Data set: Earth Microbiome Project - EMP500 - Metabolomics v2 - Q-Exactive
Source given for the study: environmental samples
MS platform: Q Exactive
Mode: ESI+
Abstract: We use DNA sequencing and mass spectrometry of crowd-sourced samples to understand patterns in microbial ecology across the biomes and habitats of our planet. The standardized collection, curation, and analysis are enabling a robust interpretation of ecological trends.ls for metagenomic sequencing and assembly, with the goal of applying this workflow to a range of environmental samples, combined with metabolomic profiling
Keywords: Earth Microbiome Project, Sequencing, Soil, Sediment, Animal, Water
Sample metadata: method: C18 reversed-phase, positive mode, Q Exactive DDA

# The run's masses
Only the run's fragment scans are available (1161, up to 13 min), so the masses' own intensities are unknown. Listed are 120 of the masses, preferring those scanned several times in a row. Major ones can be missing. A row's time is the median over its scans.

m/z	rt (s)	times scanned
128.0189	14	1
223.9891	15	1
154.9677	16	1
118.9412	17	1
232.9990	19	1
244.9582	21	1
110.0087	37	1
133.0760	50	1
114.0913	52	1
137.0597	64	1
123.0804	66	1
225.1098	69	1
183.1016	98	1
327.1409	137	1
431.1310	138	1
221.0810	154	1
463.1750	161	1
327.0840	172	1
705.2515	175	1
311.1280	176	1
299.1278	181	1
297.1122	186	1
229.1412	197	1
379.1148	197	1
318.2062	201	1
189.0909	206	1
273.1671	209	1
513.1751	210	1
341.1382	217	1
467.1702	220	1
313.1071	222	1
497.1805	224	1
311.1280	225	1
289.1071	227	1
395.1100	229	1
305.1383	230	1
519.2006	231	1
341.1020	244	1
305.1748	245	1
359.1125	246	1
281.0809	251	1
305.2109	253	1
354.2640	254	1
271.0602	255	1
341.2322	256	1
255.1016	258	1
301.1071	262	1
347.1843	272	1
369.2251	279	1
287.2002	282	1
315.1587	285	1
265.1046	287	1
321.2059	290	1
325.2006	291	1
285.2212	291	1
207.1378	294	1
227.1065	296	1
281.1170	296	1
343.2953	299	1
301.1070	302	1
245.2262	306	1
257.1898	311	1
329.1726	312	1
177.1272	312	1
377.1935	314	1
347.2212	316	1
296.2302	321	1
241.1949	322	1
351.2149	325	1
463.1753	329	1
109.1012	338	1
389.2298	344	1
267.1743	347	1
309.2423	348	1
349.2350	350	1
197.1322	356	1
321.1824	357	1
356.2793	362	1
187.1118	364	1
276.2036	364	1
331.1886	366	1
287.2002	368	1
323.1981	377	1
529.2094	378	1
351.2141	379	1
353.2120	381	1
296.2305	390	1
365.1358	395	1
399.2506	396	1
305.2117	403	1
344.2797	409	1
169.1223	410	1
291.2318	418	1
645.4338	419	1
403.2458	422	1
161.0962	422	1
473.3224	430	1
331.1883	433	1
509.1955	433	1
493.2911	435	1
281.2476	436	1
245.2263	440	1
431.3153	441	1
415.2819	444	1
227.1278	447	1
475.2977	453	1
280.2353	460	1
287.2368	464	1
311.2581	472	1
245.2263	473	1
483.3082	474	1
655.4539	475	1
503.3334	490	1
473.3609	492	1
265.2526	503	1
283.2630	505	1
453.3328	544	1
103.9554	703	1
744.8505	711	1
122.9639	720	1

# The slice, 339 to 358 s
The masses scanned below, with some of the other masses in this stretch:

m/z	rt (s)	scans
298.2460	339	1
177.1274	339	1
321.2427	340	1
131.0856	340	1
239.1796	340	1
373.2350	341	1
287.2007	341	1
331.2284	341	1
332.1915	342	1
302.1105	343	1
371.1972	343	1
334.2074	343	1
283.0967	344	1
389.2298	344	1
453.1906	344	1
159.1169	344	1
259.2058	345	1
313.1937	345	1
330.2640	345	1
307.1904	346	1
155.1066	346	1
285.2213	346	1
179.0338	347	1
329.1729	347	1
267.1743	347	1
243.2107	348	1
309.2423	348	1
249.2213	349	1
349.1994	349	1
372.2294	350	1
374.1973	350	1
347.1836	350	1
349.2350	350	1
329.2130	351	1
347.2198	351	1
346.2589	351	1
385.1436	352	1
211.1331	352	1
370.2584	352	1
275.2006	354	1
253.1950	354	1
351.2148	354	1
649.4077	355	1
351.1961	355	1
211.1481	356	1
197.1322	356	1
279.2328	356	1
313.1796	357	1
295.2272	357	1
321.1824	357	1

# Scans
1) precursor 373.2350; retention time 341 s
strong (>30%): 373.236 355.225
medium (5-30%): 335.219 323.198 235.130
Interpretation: Ion C21H34NaO4+, likely [M+Na]+ of C21H34O4; structure open.
Annotated peaks:
- 235.130 C12H20NaO3+ (loss of C9H14O)
- 335.219 C18H32NaO4+ (loss of C3H2)
- 355.225 C21H32NaO3+ (loss of H2O)
- 373.236 precursor

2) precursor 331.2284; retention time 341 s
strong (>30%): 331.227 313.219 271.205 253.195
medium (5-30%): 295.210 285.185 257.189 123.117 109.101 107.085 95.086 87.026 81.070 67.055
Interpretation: Mass differences fit H2O to 313.219. Small ions: 123.117 C9H15+, 109.101 C8H13+, 107.085 C8H11+, 95.086 C7H11+, 81.070 C6H9+, 67.055 C5H7+.

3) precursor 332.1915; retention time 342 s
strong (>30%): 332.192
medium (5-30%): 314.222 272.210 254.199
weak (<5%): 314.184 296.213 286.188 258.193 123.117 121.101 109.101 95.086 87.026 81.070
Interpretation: Ion formula probably C18H28NaO4+. The selected precursor is its M+1 isotope peak.

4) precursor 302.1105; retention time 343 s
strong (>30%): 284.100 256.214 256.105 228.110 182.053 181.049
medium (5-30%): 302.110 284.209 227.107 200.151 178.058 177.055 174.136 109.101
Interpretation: Mass differences fit H2O to 284.100, CH2O2 to 256.105, C2H2O3 to 228.110. Small ions: 109.101 C8H13+.

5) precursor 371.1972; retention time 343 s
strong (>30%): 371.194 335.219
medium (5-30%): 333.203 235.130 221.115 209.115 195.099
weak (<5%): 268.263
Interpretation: Ion C18H33ClNaO4+, likely [M+Na]+ of C18H33ClO4; structure open.
Annotated peaks:
- 195.099 C9H16NaO3+ (loss of C9H17ClO)
- 209.115 C10H18NaO3+ (loss of C8H15ClO)
- 221.115 C11H18NaO3+ (loss of C7H15ClO)
- 235.130 C12H20NaO3+ (loss of C6H13ClO)
- 335.219 C18H32NaO4+ (loss of HCl)
- 371.194 precursor

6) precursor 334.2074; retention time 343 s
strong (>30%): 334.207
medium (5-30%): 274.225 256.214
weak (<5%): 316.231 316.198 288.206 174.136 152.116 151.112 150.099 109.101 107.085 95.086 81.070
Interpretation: Small ions: 109.101 C8H13+, 107.085 C8H11+, 95.086 C7H11+, 81.070 C6H9+.

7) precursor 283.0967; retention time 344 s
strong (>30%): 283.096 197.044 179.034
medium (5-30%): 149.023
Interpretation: Ion C17H15O4+, likely [M+H]+ of C17H14O4; structure open.

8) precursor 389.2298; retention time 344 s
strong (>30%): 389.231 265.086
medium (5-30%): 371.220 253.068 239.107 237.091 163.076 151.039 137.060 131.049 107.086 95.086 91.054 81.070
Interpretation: Ion formula probably C21H34NaO5+.
Chance of each structure for C21H34O5 [M+Na]+:
- CC12CCC(O)CC1CCC1C2C(O)CC2(C)C1CCC2(O)C(=O)CO 0.26
- something else 0.74
Annotated peaks:
- 81.070 C6H9+
- 91.054 C7H7+
- 95.086 C7H11+
- 107.086 C8H11+
- 131.049 C9H7O+
- 137.060 C8H9O2+
- 151.039 C8H7O3+
- 163.076 C10H11O2+
- 371.220 C21H32NaO4+ (loss of H2O)
- 389.231 precursor

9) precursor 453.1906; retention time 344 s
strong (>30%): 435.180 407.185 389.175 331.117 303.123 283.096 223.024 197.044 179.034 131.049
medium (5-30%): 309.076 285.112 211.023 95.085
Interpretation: The ion is C26H29O7+.
Annotated peaks:
- 95.085 C7H11+
- 131.049 C9H7O+
- 179.034 C9H7O4+
- 197.044 C9H9O5+
- 211.023 C9H7O6+
- 223.024 C10H7O6+
- 283.096 C17H15O4+ (loss of C9H14O3)
- 285.112 C17H17O4+ (loss of C9H12O3)
- 303.123 C17H19O5+ (loss of C9H10O2)
- 309.076 C18H13O5+ (loss of C8H16O2)
- 331.117 C18H19O6+ (loss of C8H10O)
- 389.175 C25H25O4+ (loss of CH2O2 + H2O)
- 407.185 C25H27O5+ (loss of CH2O2)
- 435.180 C26H27O6+ (loss of H2O)

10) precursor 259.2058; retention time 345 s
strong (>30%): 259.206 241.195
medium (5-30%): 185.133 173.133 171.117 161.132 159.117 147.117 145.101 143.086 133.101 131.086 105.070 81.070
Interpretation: The ion is C18H27O+. Class: Fatty Acyls.
Annotated peaks:
- 81.070 C6H9+ (loss of C12H18O)
- 105.070 C8H9+ (loss of C10H18O)
- 131.086 C10H11+ (loss of C8H16O)
- 133.101 C10H13+ (loss of C8H14O)
- 143.086 C11H11+ (loss of C7H16O)
- 145.101 C11H13+ (loss of C7H14O)
- 147.117 C11H15+ (loss of C7H12O)
- 159.117 C12H15+ (loss of C6H12O)
- 161.132 C12H17+ (loss of C6H10O)
- 171.117 C13H15+ (loss of C5H12O)
- 173.133 C13H17+ (loss of C5H10O)
- 185.133 C14H17+ (loss of C4H10O)
- 241.195 C18H25+ (loss of H2O)
- 259.206 precursor

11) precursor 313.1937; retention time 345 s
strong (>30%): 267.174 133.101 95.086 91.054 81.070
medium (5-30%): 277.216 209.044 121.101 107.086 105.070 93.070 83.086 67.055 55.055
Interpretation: Mass differences fit HCl to 277.216. Small ions: 133.101 C10H13+, 107.086 C8H11+, 105.070 C8H9+, 95.086 C7H11+, 93.070 C7H9+, 91.054 C7H7+, 83.086 C6H11+, 81.070 C6H9+, 67.055 C5H7+.

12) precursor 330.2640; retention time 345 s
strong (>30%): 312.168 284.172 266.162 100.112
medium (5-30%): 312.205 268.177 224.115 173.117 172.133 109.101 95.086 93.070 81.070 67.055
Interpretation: Ion formula probably C18H36NO4+.

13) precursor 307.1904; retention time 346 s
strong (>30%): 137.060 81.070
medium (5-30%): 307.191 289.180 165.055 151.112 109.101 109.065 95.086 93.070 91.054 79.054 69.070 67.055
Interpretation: The ion is C18H27O4+.
Annotated peaks:
- 67.055 C5H7+
- 69.070 C5H9+
- 79.054 C6H7+
- 81.070 C6H9+
- 91.054 C7H7+
- 93.070 C7H9+
- 95.086 C7H11+
- 109.065 C7H9O+ (loss of C11H18O3)
- 109.101 C8H13+ (loss of C10H14O4)
- 137.060 C8H9O2+ (loss of C10H18O2)
- 151.112 C10H15O+ (loss of C8H12O3)
- 165.055 C9H9O3+ (loss of C9H18O)
- 289.180 C18H25O3+ (loss of H2O)
- 307.191 precursor

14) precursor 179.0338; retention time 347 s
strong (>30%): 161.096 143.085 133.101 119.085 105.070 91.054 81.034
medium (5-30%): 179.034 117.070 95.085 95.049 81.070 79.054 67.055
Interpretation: The ion is C9H7O4+. Some main peaks are unassigned, so the spectrum may be mixed.

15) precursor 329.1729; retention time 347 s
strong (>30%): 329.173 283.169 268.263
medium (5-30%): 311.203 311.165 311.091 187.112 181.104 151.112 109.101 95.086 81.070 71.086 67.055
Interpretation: The ion is C18H26NaO4+. Another ion of the same compound would help confirm this.

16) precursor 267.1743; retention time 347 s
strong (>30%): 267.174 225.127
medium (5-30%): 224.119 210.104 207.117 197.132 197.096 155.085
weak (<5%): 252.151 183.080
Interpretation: The ion is C19H23O+.
Annotated peaks:
- 155.085 C12H11+ (loss of C7H12O)
- 183.080 C13H11O+ (loss of C6H12)
- 197.096 C14H13O+ (loss of C5H10)
- 197.132 C15H17+ (loss of C4H6O)
- 207.117 C16H15+ (loss of C3H8O)
- 224.119 C16H16O+•
- 225.127 C16H17O+ (loss of C3H6)
- 267.174 precursor

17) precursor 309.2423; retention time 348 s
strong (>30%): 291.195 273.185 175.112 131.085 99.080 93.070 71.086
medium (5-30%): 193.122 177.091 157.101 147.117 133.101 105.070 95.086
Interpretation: Ion formula probably C19H33O3+.
Annotated peaks:
- 71.086 C5H11+
- 93.070 C7H9+
- 95.086 C7H11+
- 99.080 C6H11O+
- 105.070 C8H9+
- 131.085 C10H11+
- 133.101 C10H13+ (loss of C9H20O3)
- 147.117 C11H15+ (loss of C8H18O3)
- 157.101 C12H13+
- 193.122 C12H17O2+ (loss of C7H16O)

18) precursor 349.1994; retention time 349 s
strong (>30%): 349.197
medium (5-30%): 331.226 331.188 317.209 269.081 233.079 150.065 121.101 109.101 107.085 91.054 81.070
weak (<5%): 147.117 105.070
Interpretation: Ion formula probably C18H30NaO5+. This scan alone may not settle the call.
Annotated peaks:
- 81.070 C6H9+
- 91.054 C7H7+
- 105.070 C8H9+
- 107.085 C8H11+
- 109.101 C8H13+
- 147.117 C11H15+
- 233.079 C11H14NaO4+ (loss of C7H16O)
- 331.188 C18H28NaO4+ (loss of H2O)
- 349.197 precursor

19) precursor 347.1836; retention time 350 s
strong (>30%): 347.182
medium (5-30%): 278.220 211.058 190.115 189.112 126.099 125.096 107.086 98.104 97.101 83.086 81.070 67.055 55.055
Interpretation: Formula candidates: C18H28NaO5+, score 0.09. Small ions: 125.096 C8H13O+, 107.086 C8H11+, 97.101 C7H13+, 83.086 C6H11+, 81.070 C6H9+, 67.055 C5H7+.

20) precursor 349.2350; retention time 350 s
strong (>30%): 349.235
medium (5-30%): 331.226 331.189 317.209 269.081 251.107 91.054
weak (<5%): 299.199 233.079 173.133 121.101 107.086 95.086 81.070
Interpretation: The ion is C19H34NaO4+. Another ion of the same compound would help confirm this.
Annotated peaks:
- 81.070 C6H9+
- 91.054 C7H7+
- 95.086 C7H11+
- 107.086 C8H11+
- 173.133 C13H17+
- 317.209 C18H30NaO3+ (loss of CH4O)
- 349.235 precursor

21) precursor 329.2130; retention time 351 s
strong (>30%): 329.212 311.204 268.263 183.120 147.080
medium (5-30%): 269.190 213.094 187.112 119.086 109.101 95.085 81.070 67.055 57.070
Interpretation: Small ions: 119.086 C9H11+, 109.101 C8H13+, 95.085 C7H11+, 81.070 C6H9+, 67.055 C5H7+, 57.070 C4H9+.

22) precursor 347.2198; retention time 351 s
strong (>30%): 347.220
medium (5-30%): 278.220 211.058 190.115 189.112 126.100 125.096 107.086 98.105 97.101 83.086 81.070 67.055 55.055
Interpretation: Small ions: 125.096 C8H13O+, 107.086 C8H11+, 97.101 C7H13+, 83.086 C6H11+, 81.070 C6H9+, 67.055 C5H7+.

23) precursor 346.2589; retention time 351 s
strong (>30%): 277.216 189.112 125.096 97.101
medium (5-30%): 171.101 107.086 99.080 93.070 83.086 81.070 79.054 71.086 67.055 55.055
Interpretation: The ion is C18H36NO5+.
Annotated peaks:
- 55.055 C4H7+
- 67.055 C5H7+
- 71.086 C5H11+
- 79.054 C6H7+
- 81.070 C6H9+
- 83.086 C6H11+
- 93.070 C7H9+
- 97.101 C7H13+
- 99.080 C6H11O+
- 107.086 C8H11+
- 125.096 C8H13O+
- 171.101 C9H15O3+ (loss of C9H21NO2)
- 189.112 C9H17O4+ (loss of C9H19NO)

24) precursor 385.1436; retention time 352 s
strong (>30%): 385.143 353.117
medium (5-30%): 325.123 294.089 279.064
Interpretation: Ion formula probably C25H21O4+.
Annotated peaks:
- 279.064 C17H11O4+ (loss of C8H10)
- 294.089 C18H14O4+•
- 325.123 C23H17O2+ (loss of C2H4O2)
- 353.117 C24H17O3+ (loss of CH4O)
- 385.143 precursor

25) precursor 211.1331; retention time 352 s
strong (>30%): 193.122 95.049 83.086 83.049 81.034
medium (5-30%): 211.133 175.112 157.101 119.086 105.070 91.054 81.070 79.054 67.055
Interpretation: The ion is C12H19O3+.
Annotated peaks:
- 67.055 C5H7+ (loss of C7H12O3)
- 79.054 C6H7+ (loss of C6H12O3)
- 81.034 C5H5O+ (loss of C7H14O2)
- 81.070 C6H9+ (loss of C6H10O3)
- 83.049 C5H7O+ (loss of C7H12O2)
- 83.086 C6H11+ (loss of C6H8O3)
- 91.054 C7H7+ (loss of C5H12O3)
- 95.049 C6H7O+ (loss of C6H12O2)
- 105.070 C8H9+ (loss of C4H10O3)
- 119.086 C9H11+ (loss of C3H8O3)
- 157.101 C12H13+ (loss of 3 H2O)
- 175.112 C12H15O+ (loss of 2 H2O)
- 193.122 C12H17O2+ (loss of H2O)
- 211.133 precursor

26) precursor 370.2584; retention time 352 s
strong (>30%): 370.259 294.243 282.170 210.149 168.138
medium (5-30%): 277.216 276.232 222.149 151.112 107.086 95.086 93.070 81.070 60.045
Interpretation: Ion formula probably C20H36NO5+. This scan alone may not settle the call.
Annotated peaks:
- 60.045 C2H6NO+
- 81.070 C6H9+
- 93.070 C7H9+
- 95.086 C7H11+
- 107.086 C8H11+
- 151.112 C10H15O+
- 168.138 C10H18NO+
- 210.149 C12H20NO2+ (loss of C8H16O3)
- 222.149 C13H20NO2+ (loss of C7H16O3)
- 276.232 C18H30NO+ (loss of C2H6O4)
- 277.216 C18H29O2+ (loss of C2H7NO3)
- 282.170 C15H24NO4+ (loss of C5H12O)
- 294.243 C18H32NO2+ (loss of C2H4O3)
- 370.259 precursor

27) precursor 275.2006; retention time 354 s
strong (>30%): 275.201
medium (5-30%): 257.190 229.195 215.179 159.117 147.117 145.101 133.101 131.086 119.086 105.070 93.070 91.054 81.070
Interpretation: The ion is C18H27O2+.
Annotated peaks:
- 81.070 C6H9+ (loss of C12H18O2)
- 91.054 C7H7+ (loss of C11H20O2)
- 93.070 C7H9+ (loss of C11H18O2)
- 105.070 C8H9+ (loss of C10H18O2)
- 119.086 C9H11+ (loss of C9H16O2)
- 131.086 C10H11+ (loss of C8H16O2)
- 133.101 C10H13+ (loss of C8H14O2)
- 145.101 C11H13+ (loss of C7H14O2)
- 147.117 C11H15+ (loss of C7H12O2)
- 159.117 C12H15+ (loss of C6H12O2)
- 215.179 C16H23+ (loss of C2H4O2)
- 229.195 C17H25+ (loss of CH2O2)
- 257.190 C18H25O+ (loss of H2O)
- 275.201 precursor

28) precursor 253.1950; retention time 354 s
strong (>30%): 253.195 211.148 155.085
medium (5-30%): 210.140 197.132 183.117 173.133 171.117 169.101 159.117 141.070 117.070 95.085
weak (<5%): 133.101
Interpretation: The ion is C19H25+.
Annotated peaks:
- 95.085 C7H11+ (loss of C12H14)
- 117.070 C9H9+ (loss of C10H16)
- 133.101 C10H13+ (loss of C9H12)
- 141.070 C11H9+ (loss of C8H16)
- 155.085 C12H11+ (loss of C7H14)
- 159.117 C12H15+ (loss of C7H10)
- 169.101 C13H13+ (loss of C6H12)
- 171.117 C13H15+ (loss of C6H10)
- 173.133 C13H17+ (loss of C6H8)
- 183.117 C14H15+ (loss of C5H10)
- 197.132 C15H17+ (loss of C4H8)
- 210.140 C16H18+•
- 211.148 C16H19+ (loss of C3H6)
- 253.195 precursor

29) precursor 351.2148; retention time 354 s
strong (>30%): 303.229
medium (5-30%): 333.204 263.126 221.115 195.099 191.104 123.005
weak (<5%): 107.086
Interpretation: Ion formula probably C18H32NaO5+. Another ion of the same compound would help confirm this.

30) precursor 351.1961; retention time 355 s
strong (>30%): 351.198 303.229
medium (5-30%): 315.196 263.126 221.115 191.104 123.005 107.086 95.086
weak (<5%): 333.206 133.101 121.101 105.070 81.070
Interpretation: Small ions: 107.086 C8H11+, 95.086 C7H11+.

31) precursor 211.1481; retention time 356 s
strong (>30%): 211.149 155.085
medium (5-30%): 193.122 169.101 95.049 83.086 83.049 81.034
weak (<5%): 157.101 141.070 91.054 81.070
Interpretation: The ion is C16H19+.
Annotated peaks:
- 81.070 C6H9+ (loss of C10H10)
- 83.086 C6H11+ (loss of C10H8)
- 91.054 C7H7+ (loss of C9H12)
- 141.070 C11H9+ (loss of C5H10)
- 155.085 C12H11+ (loss of C4H8)
- 157.101 C12H13+ (loss of C4H6)
- 169.101 C13H13+ (loss of C3H6)
- 211.149 precursor

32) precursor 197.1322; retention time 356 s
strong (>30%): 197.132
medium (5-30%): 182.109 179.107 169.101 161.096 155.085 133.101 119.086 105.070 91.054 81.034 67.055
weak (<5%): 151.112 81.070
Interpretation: The ion is C15H17+.
Annotated peaks:
- 67.055 C5H7+ (loss of C10H10)
- 81.070 C6H9+ (loss of C9H8)
- 91.054 C7H7+ (loss of C8H10)
- 105.070 C8H9+ (loss of C7H8)
- 119.086 C9H11+ (loss of C6H6)
- 133.101 C10H13+ (loss of C5H4)
- 155.085 C12H11+ (loss of C3H6)
- 169.101 C13H13+ (loss of C2H4)
- 182.109 C14H14+•
- 197.132 precursor

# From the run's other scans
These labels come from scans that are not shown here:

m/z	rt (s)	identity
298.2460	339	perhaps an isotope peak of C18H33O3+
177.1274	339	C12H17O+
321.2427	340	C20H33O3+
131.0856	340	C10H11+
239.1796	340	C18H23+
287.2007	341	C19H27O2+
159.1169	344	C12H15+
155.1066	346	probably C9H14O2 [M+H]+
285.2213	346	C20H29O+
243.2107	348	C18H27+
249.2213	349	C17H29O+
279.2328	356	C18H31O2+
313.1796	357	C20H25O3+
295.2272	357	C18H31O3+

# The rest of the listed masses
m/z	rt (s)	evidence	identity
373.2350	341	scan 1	probably C21H34O4 [M+Na]+
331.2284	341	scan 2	unknown
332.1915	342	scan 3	perhaps an isotope peak of C18H28NaO4+
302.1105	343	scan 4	unknown
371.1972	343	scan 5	probably C18H33ClO4 [M+Na]+
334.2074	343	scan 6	unknown
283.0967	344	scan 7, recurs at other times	probably C17H14O4 [M+H]+ (perhaps background, or a peak's tail)
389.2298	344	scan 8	tentatively C21H34NaO5+
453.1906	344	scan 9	C26H29O7+
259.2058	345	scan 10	C18H27O+
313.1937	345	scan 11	unknown
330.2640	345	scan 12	tentatively C18H36NO4+
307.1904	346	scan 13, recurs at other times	C18H27O4+ (perhaps background, or a peak's tail)
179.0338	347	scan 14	probably C9H7O4+ (the spectrum may be mixed)
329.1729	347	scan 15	probably C18H26NaO4+
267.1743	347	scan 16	C19H23O+
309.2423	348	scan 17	tentatively C19H33O3+
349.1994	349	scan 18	tentatively C18H30NaO5+
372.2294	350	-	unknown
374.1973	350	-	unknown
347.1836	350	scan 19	unknown
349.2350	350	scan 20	probably C19H34NaO4+
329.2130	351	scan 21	unknown
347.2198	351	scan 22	unknown
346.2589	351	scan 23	C18H36NO5+
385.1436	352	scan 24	tentatively C25H21O4+
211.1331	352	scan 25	C12H19O3+
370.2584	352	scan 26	tentatively C20H36NO5+
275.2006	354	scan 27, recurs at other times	C18H27O2+ (perhaps background, or a peak's tail)
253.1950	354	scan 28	C19H25+
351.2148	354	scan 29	tentatively C18H32NaO5+
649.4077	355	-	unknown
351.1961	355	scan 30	unknown
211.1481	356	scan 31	C16H19+
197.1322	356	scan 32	C15H17+
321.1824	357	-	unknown